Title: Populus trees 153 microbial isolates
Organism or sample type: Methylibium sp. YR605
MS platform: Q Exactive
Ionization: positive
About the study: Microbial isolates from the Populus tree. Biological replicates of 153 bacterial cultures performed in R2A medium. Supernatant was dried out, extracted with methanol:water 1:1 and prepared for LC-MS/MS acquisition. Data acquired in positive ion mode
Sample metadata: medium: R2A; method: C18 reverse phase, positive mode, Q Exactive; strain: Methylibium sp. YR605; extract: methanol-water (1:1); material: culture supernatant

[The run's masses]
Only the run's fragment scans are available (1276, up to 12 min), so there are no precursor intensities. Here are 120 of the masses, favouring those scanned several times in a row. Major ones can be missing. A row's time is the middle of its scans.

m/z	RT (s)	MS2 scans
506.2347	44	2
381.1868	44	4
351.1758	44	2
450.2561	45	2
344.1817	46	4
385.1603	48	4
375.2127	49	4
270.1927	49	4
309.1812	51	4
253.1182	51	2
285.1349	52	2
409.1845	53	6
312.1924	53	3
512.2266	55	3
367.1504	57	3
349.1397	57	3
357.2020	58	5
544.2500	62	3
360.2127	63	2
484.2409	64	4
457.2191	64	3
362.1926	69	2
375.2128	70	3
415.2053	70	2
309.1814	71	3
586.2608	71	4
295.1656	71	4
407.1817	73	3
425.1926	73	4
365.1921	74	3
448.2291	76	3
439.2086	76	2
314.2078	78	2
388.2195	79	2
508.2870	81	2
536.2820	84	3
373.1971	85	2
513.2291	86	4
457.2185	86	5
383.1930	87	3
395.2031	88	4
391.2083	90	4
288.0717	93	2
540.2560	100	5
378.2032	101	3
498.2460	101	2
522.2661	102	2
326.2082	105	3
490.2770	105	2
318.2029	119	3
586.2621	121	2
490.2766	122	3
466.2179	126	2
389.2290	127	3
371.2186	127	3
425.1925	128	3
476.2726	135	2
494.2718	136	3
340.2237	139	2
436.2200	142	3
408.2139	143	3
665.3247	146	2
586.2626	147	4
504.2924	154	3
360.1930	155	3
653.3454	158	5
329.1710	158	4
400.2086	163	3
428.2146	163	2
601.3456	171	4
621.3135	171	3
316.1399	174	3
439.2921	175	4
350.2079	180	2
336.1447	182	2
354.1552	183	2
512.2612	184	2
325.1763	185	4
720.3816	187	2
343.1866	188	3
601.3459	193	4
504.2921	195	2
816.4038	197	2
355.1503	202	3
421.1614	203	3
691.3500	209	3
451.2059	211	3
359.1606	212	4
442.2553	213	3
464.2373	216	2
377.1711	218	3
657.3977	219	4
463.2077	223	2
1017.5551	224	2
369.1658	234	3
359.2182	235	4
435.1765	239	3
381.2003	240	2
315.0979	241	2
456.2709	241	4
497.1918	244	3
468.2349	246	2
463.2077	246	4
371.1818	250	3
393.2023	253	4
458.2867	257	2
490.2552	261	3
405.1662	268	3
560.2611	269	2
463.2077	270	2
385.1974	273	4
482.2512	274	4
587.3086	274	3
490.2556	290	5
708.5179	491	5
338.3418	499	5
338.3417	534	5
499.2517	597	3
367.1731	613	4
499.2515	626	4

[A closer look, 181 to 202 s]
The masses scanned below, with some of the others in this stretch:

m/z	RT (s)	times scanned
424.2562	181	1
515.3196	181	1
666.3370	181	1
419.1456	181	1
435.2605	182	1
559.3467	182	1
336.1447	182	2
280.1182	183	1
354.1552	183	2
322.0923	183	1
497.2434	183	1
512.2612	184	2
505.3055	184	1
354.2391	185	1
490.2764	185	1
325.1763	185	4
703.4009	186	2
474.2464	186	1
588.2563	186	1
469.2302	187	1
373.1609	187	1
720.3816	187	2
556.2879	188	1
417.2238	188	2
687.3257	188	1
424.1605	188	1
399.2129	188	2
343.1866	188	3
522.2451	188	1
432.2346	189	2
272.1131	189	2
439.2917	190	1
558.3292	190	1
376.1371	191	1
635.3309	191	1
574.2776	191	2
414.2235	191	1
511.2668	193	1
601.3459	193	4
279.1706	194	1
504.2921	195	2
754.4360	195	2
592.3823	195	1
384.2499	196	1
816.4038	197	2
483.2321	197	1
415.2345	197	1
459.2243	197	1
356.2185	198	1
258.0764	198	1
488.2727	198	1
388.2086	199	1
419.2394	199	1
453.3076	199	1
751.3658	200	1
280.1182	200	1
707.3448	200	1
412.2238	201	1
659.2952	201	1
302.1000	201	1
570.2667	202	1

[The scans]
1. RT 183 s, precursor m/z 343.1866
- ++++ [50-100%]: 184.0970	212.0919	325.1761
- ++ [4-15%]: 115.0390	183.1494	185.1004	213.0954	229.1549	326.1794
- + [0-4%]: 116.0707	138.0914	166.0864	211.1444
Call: The ion is C16H27N2O6+.
Peak formulas, by exact mass: 325.1761 C16H25N2O5+ (H2O lost) | 229.1549 C11H21N2O3+ | 212.0919 C10H14NO4+ | 184.0970 C9H14NO3+ | 183.1494 C10H19N2O+ | 115.0390 C5H7O3+

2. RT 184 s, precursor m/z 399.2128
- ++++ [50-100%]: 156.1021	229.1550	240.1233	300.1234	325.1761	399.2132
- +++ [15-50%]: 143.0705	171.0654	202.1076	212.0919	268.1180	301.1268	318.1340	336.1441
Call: Likely formula C19H30N2O7 ([M+H]+, ion C19H31N2O7+).
Peak formulas, by exact mass: 399.2132 C19H31N2O7+ (precursor) | 336.1441 C17H22NO6+ | 325.1761 C16H25N2O5+ (C3H6O2 lost) | 318.1340 C17H20NO5+ | 300.1234 C17H18NO4+ | 268.1180 C13H18NO5+ | 240.1233 C12H18NO4+ | 229.1550 C11H21N2O3+ | 212.0919 C10H14NO4+ | 202.1076 C9H16NO4+ | 171.0654 C8H11O4+ | 156.1021 C8H14NO2+ | 143.0705 C7H11O3+

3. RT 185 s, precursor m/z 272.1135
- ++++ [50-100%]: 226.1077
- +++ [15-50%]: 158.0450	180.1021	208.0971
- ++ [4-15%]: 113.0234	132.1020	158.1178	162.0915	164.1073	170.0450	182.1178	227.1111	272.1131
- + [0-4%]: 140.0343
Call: Likely formula C12H17NO6 ([M+H]+, ion C12H18NO6+). Class: Carboxylic acids and derivatives.
Peak formulas, by exact mass: 272.1131 C12H18NO6+ (precursor) | 226.1077 C11H16NO4+ (CH2O2 lost) | 208.0971 C11H14NO3+ (CH2O2 + H2O lost) | 182.1178 C10H16NO2+ (C2H2O4 lost) | 180.1021 C10H14NO2+ (C2H4O4 lost) | 170.0450 C7H8NO4+ | 164.1073 C10H14NO+ | 162.0915 C10H12NO+ | 158.1178 C8H16NO2+ | 158.0450 C6H8NO4+ | 132.1020 C6H14NO2+ | 113.0234 C5H5O3+

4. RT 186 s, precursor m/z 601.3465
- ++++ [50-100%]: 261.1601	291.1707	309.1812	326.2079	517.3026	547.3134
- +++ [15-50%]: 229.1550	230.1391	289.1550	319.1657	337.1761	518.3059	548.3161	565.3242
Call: Likely formula C28H48N4O10 ([M+H]+, ion C28H49N4O10+).
Peak formulas, by exact mass: 565.3242 C28H45N4O8+ (2 H2O lost) | 547.3134 C28H43N4O7+ (3 H2O lost) | 337.1761 C17H25N2O5+ | 326.2079 C16H28N3O4+ | 319.1657 C17H23N2O4+ | 309.1812 C16H25N2O4+ | 291.1707 C16H23N2O3+ | 289.1550 C16H21N2O3+ | 261.1601 C15H21N2O2+ | 230.1391 C11H20NO4+ | 229.1550 C11H21N2O3+

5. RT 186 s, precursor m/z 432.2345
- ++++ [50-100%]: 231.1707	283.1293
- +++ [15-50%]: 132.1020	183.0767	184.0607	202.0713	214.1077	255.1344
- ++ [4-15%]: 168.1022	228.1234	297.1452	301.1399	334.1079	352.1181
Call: Likely formula C19H33N3O8 ([M+H]+, ion C19H34N3O8+).
Peak formulas, by exact mass: 301.1399 C13H21N2O6+ | 297.1452 C14H21N2O5+ | 283.1293 C13H19N2O5+ | 255.1344 C12H19N2O4+ | 231.1707 C11H23N2O3+ | 228.1234 C11H18NO4+ | 214.1077 C10H16NO4+ | 202.0713 C8H12NO5+ | 184.0607 C8H10NO4+ | 183.0767 C8H11N2O3+ | 168.1022 C9H14NO2+ | 132.1020 C6H14NO2+

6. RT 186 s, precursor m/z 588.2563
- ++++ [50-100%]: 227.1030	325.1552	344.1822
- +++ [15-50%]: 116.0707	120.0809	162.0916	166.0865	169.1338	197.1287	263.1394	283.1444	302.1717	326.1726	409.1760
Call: Small ions: 169.1338 C9H17N2O+, 116.0707 C5H10NO2+.

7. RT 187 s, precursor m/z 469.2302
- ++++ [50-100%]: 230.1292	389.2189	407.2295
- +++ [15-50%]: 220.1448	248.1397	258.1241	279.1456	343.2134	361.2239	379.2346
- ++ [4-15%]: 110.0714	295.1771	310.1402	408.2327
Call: Small ions: 110.0714 C5H8N3+. Ranked ion formulas (unconfirmed): C21H33N4O8+, score 0.13.

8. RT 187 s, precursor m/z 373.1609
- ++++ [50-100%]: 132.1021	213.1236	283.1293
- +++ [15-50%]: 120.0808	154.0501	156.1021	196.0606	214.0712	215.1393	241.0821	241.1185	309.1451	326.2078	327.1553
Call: Likely formula C16H24N2O8 ([M+H]+, ion C16H25N2O8+).
Peak formulas, by exact mass: 327.1553 C15H23N2O6+ (CH2O2 lost) | 309.1451 C15H21N2O5+ (CH2O2 + H2O lost) | 283.1293 C13H19N2O5+ (C3H6O3 lost) | 241.1185 C11H17N2O4+ | 241.0821 C10H13N2O5+ | 215.1393 C10H19N2O3+ | 214.0712 C9H12NO5+ | 213.1236 C10H17N2O3+ | 196.0606 C9H10NO4+ | 156.1021 C8H14NO2+ | 154.0501 C7H8NO3+ | 132.1021 C6H14NO2+

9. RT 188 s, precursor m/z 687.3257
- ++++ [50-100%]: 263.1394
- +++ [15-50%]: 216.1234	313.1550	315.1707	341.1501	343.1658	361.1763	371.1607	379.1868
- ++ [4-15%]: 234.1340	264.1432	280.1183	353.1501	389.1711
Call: Likely formula C34H46N4O11 ([M+H]+, ion C34H47N4O11+). Class: Carboxylic acids and derivatives.
Peak formulas, by exact mass: 389.1711 C20H25N2O6+ | 379.1868 C19H27N2O6+ | 371.1607 C20H23N2O5+ | 361.1763 C19H25N2O5+ | 353.1501 C20H21N2O4+ | 343.1658 C19H23N2O4+ | 341.1501 C19H21N2O4+ | 315.1707 C18H23N2O3+ | 313.1550 C18H21N2O3+ | 280.1183 C14H18NO5+ | 263.1394 C14H19N2O3+ | 234.1340 C10H20NO5+ | 216.1234 C10H18NO4+

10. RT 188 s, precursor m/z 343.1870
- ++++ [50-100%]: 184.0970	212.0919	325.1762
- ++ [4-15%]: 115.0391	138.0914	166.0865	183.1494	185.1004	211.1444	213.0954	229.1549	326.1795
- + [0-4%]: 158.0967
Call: The ion is C16H27N2O6+.
Peak formulas, by exact mass: 325.1762 C16H25N2O5+ (H2O lost) | 229.1549 C11H21N2O3+ | 212.0919 C10H14NO4+ | 211.1444 C11H19N2O2+ | 184.0970 C9H14NO3+ | 183.1494 C10H19N2O+ | 166.0865 C9H12NO2+ | 138.0914 C8H12NO+ | 115.0391 C5H7O3+

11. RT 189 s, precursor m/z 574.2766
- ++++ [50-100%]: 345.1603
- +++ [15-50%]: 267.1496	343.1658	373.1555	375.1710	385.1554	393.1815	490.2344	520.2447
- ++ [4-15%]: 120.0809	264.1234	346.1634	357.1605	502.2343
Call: Likely formula C29H39N3O9 ([M+H]+, ion C29H40N3O9+).

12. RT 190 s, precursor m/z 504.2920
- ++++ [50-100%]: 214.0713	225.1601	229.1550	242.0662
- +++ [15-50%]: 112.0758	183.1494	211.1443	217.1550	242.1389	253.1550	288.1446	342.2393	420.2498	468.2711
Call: Likely formula C23H41N3O9 ([M+H]+, ion C23H42N3O9+).
Peak formulas, by exact mass: 468.2711 C23H38N3O7+ (2 H2O lost) | 420.2498 C22H34N3O5+ | 342.2393 C17H32N3O4+ | 288.1446 C13H22NO6+ | 253.1550 C13H21N2O3+ | 242.1389 C12H20NO4+ | 242.0662 C10H12NO6+ | 229.1550 C11H21N2O3+ | 225.1601 C12H21N2O2+ | 217.1550 C10H21N2O3+ | 214.0713 C9H12NO5+ | 211.1443 C11H19N2O2+ | 183.1494 C10H19N2O+ | 112.0758 C6H10NO+

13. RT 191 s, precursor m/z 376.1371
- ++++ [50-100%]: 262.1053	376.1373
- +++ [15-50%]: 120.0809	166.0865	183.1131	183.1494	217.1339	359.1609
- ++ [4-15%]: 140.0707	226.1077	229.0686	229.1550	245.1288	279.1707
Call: Likely formula C17H23NO7 ([M+Na]+, ion C17H23NNaO7+). Class: Carboxylic acids and derivatives. This scan alone may not settle the call.
Peak formulas, by exact mass: 376.1373 C17H23NNaO7+ (precursor) | 262.1053 C12H17NNaO4+ | 229.0686 C8H14NaO6+ | 226.1077 C11H16NO4+ | 166.0865 C9H12NO2+ | 140.0707 C7H10NO2+

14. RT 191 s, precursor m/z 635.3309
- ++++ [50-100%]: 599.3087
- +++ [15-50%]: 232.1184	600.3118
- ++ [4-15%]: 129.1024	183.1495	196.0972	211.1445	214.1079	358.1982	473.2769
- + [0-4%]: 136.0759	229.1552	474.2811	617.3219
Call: Best ion formula, uncertain: C31H47N4O10+.
Peak formulas, by exact mass: 599.3087 C31H43N4O8+ (2 H2O lost) | 473.2769 C25H37N4O5+ | 358.1982 C16H28N3O6+ | 232.1184 C10H18NO5+ | 214.1079 C10H16NO4+ | 211.1445 C11H19N2O2+ | 196.0972 C10H14NO3+ | 183.1495 C10H19N2O+

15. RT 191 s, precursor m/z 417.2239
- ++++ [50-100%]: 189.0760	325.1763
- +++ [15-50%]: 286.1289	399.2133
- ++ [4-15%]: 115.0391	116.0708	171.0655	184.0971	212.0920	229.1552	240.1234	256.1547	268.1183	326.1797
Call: Likely formula C19H32N2O8 ([M+H]+, ion C19H33N2O8+).
Peak formulas, by exact mass: 399.2133 C19H31N2O7+ (H2O lost) | 325.1763 C16H25N2O5+ (C3H8O3 lost) | 286.1289 C13H20NO6+ | 268.1183 C13H18NO5+ | 256.1547 C13H22NO4+ | 240.1234 C12H18NO4+ | 229.1552 C11H21N2O3+ | 212.0920 C10H14NO4+ | 189.0760 C8H13O5+ | 184.0971 C9H14NO3+ | 171.0655 C8H11O4+ | 116.0708 C5H10NO2+ | 115.0391 C5H7O3+

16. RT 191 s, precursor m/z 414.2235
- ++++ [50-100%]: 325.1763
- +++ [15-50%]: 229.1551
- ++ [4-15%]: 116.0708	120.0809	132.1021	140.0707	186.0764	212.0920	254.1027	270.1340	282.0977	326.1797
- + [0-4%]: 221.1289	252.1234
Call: Best ion formula, uncertain: C19H32N3O7+.
Peak formulas, by exact mass: 325.1763 C16H25N2O5+ (C3H7NO2 lost) | 282.0977 C13H16NO6+ | 270.1340 C13H20NO5+ | 254.1027 C12H16NO5+ | 229.1551 C11H21N2O3+ | 212.0920 C10H14NO4+ | 186.0764 C8H12NO4+ | 140.0707 C7H10NO2+ | 132.1021 C6H14NO2+ | 116.0708 C5H10NO2+

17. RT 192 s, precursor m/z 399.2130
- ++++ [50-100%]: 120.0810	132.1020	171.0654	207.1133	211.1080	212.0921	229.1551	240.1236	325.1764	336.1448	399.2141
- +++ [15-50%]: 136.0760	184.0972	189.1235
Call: Best ion formula, uncertain: C19H31N2O7+.
Peak formulas, by exact mass: 399.2141 C19H31N2O7+ (precursor) | 336.1448 C17H22NO6+ | 325.1764 C16H25N2O5+ (C3H6O2 lost) | 240.1236 C12H18NO4+ | 229.1551 C11H21N2O3+ | 212.0921 C10H14NO4+ | 211.1080 C10H15N2O3+ | 207.1133 C11H15N2O2+ | 189.1235 C8H17N2O3+ | 184.0972 C9H14NO3+ | 171.0654 C8H11O4+ | 136.0760 C8H10NO+ | 132.1020 C6H14NO2+

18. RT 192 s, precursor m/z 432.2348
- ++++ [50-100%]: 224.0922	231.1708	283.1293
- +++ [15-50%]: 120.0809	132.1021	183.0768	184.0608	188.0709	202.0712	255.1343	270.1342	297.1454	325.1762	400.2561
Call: Likely formula C19H33N3O8 ([M+H]+, ion C19H34N3O8+).
Peak formulas, by exact mass: 325.1762 C16H25N2O5+ | 297.1454 C14H21N2O5+ | 283.1293 C13H19N2O5+ | 270.1342 C13H20NO5+ | 255.1343 C12H19N2O4+ | 231.1708 C11H23N2O3+ | 224.0922 C11H14NO4+ | 202.0712 C8H12NO5+ | 188.0709 C11H10NO2+ | 184.0608 C8H10NO4+ | 183.0768 C8H11N2O3+ | 132.1021 C6H14NO2+

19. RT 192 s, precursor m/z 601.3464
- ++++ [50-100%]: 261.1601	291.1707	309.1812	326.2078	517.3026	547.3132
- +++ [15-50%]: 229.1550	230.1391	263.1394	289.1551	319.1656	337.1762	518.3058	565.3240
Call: Likely formula C28H48N4O10 ([M+H]+, ion C28H49N4O10+).
Peak formulas, by exact mass: 565.3240 C28H45N4O8+ (2 H2O lost) | 547.3132 C28H43N4O7+ (3 H2O lost) | 337.1762 C17H25N2O5+ | 326.2078 C16H28N3O4+ | 319.1656 C17H23N2O4+ | 309.1812 C16H25N2O4+ | 291.1707 C16H23N2O3+ | 289.1551 C16H21N2O3+ | 263.1394 C14H19N2O3+ | 261.1601 C15H21N2O2+ | 230.1391 C11H20NO4+ | 229.1550 C11H21N2O3+

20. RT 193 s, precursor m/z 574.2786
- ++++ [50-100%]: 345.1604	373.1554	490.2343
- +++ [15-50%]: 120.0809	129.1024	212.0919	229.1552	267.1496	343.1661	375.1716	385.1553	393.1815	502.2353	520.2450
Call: Likely formula C29H39N3O9 ([M+H]+, ion C29H40N3O9+).
Candidates for C29H39N3O9 [M+H]+, with the chance of each: CC(C)C(NC(=O)C(Cc1ccccc1)NC(=O)C(Cc1ccccc1)NCC(=O)C(O)C(O)C(O)CO)C(=O)O (in silico) (12%) | not listed (88%)
Peak formulas, by exact mass: 520.2450 C29H34N3O6+ (3 H2O lost) | 502.2353 C29H32N3O5+ | 490.2343 C28H32N3O5+ | 393.1815 C23H25N2O4+ | 343.1661 C19H23N2O4+ | 267.1496 C17H19N2O+ | 229.1552 C11H21N2O3+ | 212.0919 C10H14NO4+

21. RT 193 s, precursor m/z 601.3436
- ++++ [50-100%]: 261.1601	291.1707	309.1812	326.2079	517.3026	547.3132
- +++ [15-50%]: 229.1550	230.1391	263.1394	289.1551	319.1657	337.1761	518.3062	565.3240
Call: Likely formula C28H48N4O10 ([M+H]+, ion C28H49N4O10+).
Peak formulas, by exact mass: 565.3240 C28H45N4O8+ (2 H2O lost) | 547.3132 C28H43N4O7+ (3 H2O lost) | 337.1761 C17H25N2O5+ | 326.2079 C16H28N3O4+ | 319.1657 C17H23N2O4+ | 309.1812 C16H25N2O4+ | 291.1707 C16H23N2O3+ | 289.1551 C16H21N2O3+ | 263.1394 C14H19N2O3+ | 261.1601 C15H21N2O2+ | 230.1391 C11H20NO4+ | 229.1550 C11H21N2O3+

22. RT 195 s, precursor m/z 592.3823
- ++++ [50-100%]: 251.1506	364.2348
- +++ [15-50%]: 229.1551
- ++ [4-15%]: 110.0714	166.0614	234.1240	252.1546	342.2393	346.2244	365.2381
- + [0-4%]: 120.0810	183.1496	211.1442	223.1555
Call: Tentatively CCC(C)C(NC(=O)C1CCCN1C(=O)C(Cc1cnc[nH]1)NC(=O)C(CC(C)C)NC(=O)C(N)CC(C)C)C(=O)O or a related isomer (C29H49N7O6, [M+H]+). Class: Polypeptides.
Peak formulas, by exact mass: 364.2348 C18H30N5O3+ | 346.2244 C18H28N5O2+ | 251.1506 C12H19N4O2+ | 234.1240 C12H16N3O2+ | 229.1551 C11H21N2O3+ | 166.0614 C7H8N3O2+ | 110.0714 C5H8N3+

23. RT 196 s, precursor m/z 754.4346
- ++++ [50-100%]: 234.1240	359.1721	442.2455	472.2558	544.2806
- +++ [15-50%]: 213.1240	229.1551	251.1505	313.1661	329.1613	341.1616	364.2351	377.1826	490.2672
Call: Unknown.

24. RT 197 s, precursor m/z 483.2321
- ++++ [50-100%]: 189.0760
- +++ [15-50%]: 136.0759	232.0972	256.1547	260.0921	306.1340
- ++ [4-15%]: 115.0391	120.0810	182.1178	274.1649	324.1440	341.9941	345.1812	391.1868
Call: Likely formula C23H34N2O9 ([M+H]+, ion C23H35N2O9+).
Peak formulas, by exact mass: 391.1868 C20H27N2O6+ (C3H8O3 lost) | 345.1812 C19H25N2O4+ | 324.1440 C16H22NO6+ | 306.1340 C16H20NO5+ | 274.1649 C13H24NO5+ | 260.0921 C14H14NO4+ | 256.1547 C13H22NO4+ | 232.0972 C13H14NO3+ | 189.0760 C8H13O5+ | 182.1178 C10H16NO2+ | 136.0759 C8H10NO+ | 115.0391 C5H7O3+

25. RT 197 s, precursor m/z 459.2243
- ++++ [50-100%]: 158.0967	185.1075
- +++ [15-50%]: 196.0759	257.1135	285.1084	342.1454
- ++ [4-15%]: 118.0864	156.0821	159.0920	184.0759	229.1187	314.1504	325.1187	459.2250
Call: Likely formula C23H30N4O6 ([M+H]+, ion C23H31N4O6+). Class: Carboxylic acids and derivatives.
Peak formulas, by exact mass: 459.2250 C23H31N4O6+ (precursor) | 342.1454 C18H20N3O4+ | 325.1187 C18H17N2O4+ | 314.1504 C17H20N3O3+ | 285.1084 C12H17N2O6+ | 257.1135 C11H17N2O5+ | 229.1187 C10H17N2O4+ | 196.0759 C13H10NO+ | 185.1075 C12H13N2+ | 184.0759 C12H10NO+ | 159.0920 C10H11N2+ | 158.0967 C11H12N+ | 118.0864 C5H12NO2+

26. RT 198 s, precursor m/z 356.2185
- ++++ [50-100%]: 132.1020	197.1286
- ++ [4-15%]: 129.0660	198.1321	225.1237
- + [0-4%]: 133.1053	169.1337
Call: Likely formula C17H29N3O5 ([M+H]+, ion C17H30N3O5+).
Peak formulas, by exact mass: 225.1237 C11H17N2O3+ | 197.1286 C10H17N2O2+ | 132.1020 C6H14NO2+ | 129.0660 C5H9N2O2+

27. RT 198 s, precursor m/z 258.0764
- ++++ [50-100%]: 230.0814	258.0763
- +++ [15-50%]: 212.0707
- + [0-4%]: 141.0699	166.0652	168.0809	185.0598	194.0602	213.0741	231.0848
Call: Likely formula C14H11NO4 ([M+H]+, ion C14H12NO4+).
Peak formulas, by exact mass: 258.0763 C14H12NO4+ (precursor) | 230.0814 C13H12NO3+ (CO lost) | 212.0707 C13H10NO2+ (CH2O2 lost) | 194.0602 C13H8NO+ (CH2O2 + H2O lost) | 185.0598 C12H9O2+ (C2H3NO2 lost) | 166.0652 C12H8N+ (C2H4O4 lost)

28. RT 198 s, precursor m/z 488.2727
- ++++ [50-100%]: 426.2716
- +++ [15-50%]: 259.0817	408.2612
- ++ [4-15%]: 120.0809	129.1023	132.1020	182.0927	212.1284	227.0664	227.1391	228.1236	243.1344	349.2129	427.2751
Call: Small ions: 132.1020 C6H14NO2+.

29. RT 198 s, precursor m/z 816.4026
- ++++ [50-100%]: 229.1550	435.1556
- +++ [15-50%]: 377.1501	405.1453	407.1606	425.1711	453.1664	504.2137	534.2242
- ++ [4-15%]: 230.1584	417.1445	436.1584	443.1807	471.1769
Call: Unknown.

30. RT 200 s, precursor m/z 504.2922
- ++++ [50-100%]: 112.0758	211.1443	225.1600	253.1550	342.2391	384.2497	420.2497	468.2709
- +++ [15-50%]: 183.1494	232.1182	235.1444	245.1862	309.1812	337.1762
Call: Likely formula C23H41N3O9 ([M+H]+, ion C23H42N3O9+).
Peak formulas, by exact mass: 468.2709 C23H38N3O7+ (2 H2O lost) | 420.2497 C22H34N3O5+ | 384.2497 C19H34N3O5+ | 342.2391 C17H32N3O4+ | 309.1812 C16H25N2O4+ | 253.1550 C13H21N2O3+ | 245.1862 C12H25N2O3+ | 235.1444 C13H19N2O2+ | 232.1182 C10H18NO5+ | 225.1600 C12H21N2O2+ | 211.1443 C11H19N2O2+ | 183.1494 C10H19N2O+ | 112.0758 C6H10NO+

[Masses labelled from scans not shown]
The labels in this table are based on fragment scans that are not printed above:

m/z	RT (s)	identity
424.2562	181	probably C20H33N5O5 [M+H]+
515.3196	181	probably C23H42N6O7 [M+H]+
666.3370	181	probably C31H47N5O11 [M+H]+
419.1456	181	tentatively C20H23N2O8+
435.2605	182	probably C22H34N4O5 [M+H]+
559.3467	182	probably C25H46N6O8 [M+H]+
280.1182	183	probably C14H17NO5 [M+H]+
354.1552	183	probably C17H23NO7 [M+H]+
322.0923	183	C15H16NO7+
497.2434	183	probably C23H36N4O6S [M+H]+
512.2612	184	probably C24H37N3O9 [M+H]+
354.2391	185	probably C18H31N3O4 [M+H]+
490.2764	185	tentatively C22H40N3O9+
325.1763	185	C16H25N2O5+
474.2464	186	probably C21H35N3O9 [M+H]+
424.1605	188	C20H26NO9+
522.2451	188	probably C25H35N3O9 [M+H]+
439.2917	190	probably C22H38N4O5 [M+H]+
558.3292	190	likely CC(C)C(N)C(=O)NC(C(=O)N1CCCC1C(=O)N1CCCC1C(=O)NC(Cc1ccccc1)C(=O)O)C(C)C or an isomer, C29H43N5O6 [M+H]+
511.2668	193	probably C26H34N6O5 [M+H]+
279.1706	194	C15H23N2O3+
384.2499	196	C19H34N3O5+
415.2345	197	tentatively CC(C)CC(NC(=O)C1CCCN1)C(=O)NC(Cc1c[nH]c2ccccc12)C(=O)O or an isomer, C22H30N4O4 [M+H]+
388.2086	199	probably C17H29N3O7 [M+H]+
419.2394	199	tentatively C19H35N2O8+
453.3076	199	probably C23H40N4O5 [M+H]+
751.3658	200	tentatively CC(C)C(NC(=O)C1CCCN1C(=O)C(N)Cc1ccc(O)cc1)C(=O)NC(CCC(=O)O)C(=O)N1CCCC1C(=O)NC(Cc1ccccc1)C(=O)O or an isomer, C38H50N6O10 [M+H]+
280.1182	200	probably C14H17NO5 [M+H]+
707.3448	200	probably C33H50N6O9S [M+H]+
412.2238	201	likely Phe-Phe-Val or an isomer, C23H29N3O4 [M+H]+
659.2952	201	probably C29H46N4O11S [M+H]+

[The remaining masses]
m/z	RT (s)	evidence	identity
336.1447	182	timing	probably [M+H-H2O]+ of the molecule that gives 354.1552 (C17H23NO7)
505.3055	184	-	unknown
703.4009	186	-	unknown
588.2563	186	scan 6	unknown
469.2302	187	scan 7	unknown
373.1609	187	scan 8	probably C16H24N2O8 [M+H]+
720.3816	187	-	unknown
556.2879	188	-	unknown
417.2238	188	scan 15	probably C19H32N2O8 [M+H]+
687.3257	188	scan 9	probably C34H46N4O11 [M+H]+
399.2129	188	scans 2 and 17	probably C19H30N2O7 [M+H]+
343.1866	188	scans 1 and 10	C16H27N2O6+
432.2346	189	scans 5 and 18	probably C19H33N3O8 [M+H]+
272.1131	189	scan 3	probably C12H17NO6 [M+H]+
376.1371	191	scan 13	probably C17H23NO7 [M+Na]+
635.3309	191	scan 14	tentatively C31H47N4O10+
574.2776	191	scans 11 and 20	probably C29H39N3O9 [M+H]+
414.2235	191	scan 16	tentatively C19H32N3O7+
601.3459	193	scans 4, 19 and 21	probably C28H48N4O10 [M+H]+
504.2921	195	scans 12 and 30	probably C23H41N3O9 [M+H]+
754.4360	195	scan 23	unknown
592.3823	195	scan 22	tentatively CCC(C)C(NC(=O)C1CCCN1C(=O)C(Cc1cnc[nH]1)NC(=O)C(CC(C)C)NC(=O)C(N)CC(C)C)C(=O)O or an isomer, C29H49N7O6 [M+H]+
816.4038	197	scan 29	unknown
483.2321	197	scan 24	probably C23H34N2O9 [M+H]+
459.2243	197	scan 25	probably C23H30N4O6 [M+H]+
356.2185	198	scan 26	probably C17H29N3O5 [M+H]+
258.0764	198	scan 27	probably C14H11NO4 [M+H]+
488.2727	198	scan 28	unknown
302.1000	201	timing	probably [M+Na]+ of the molecule that gives 280.1182 (C14H17NO5)
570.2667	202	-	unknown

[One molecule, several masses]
- At 183 s, 2 masses probably come from one molecule, C17H23NO7: 354.1552 [M+H]+ and 336.1447 [M+H-H2O]+.
- At 200 s, 2 masses probably come from one molecule, C14H17NO5: 280.1182 [M+H]+ and 302.1000 [M+Na]+.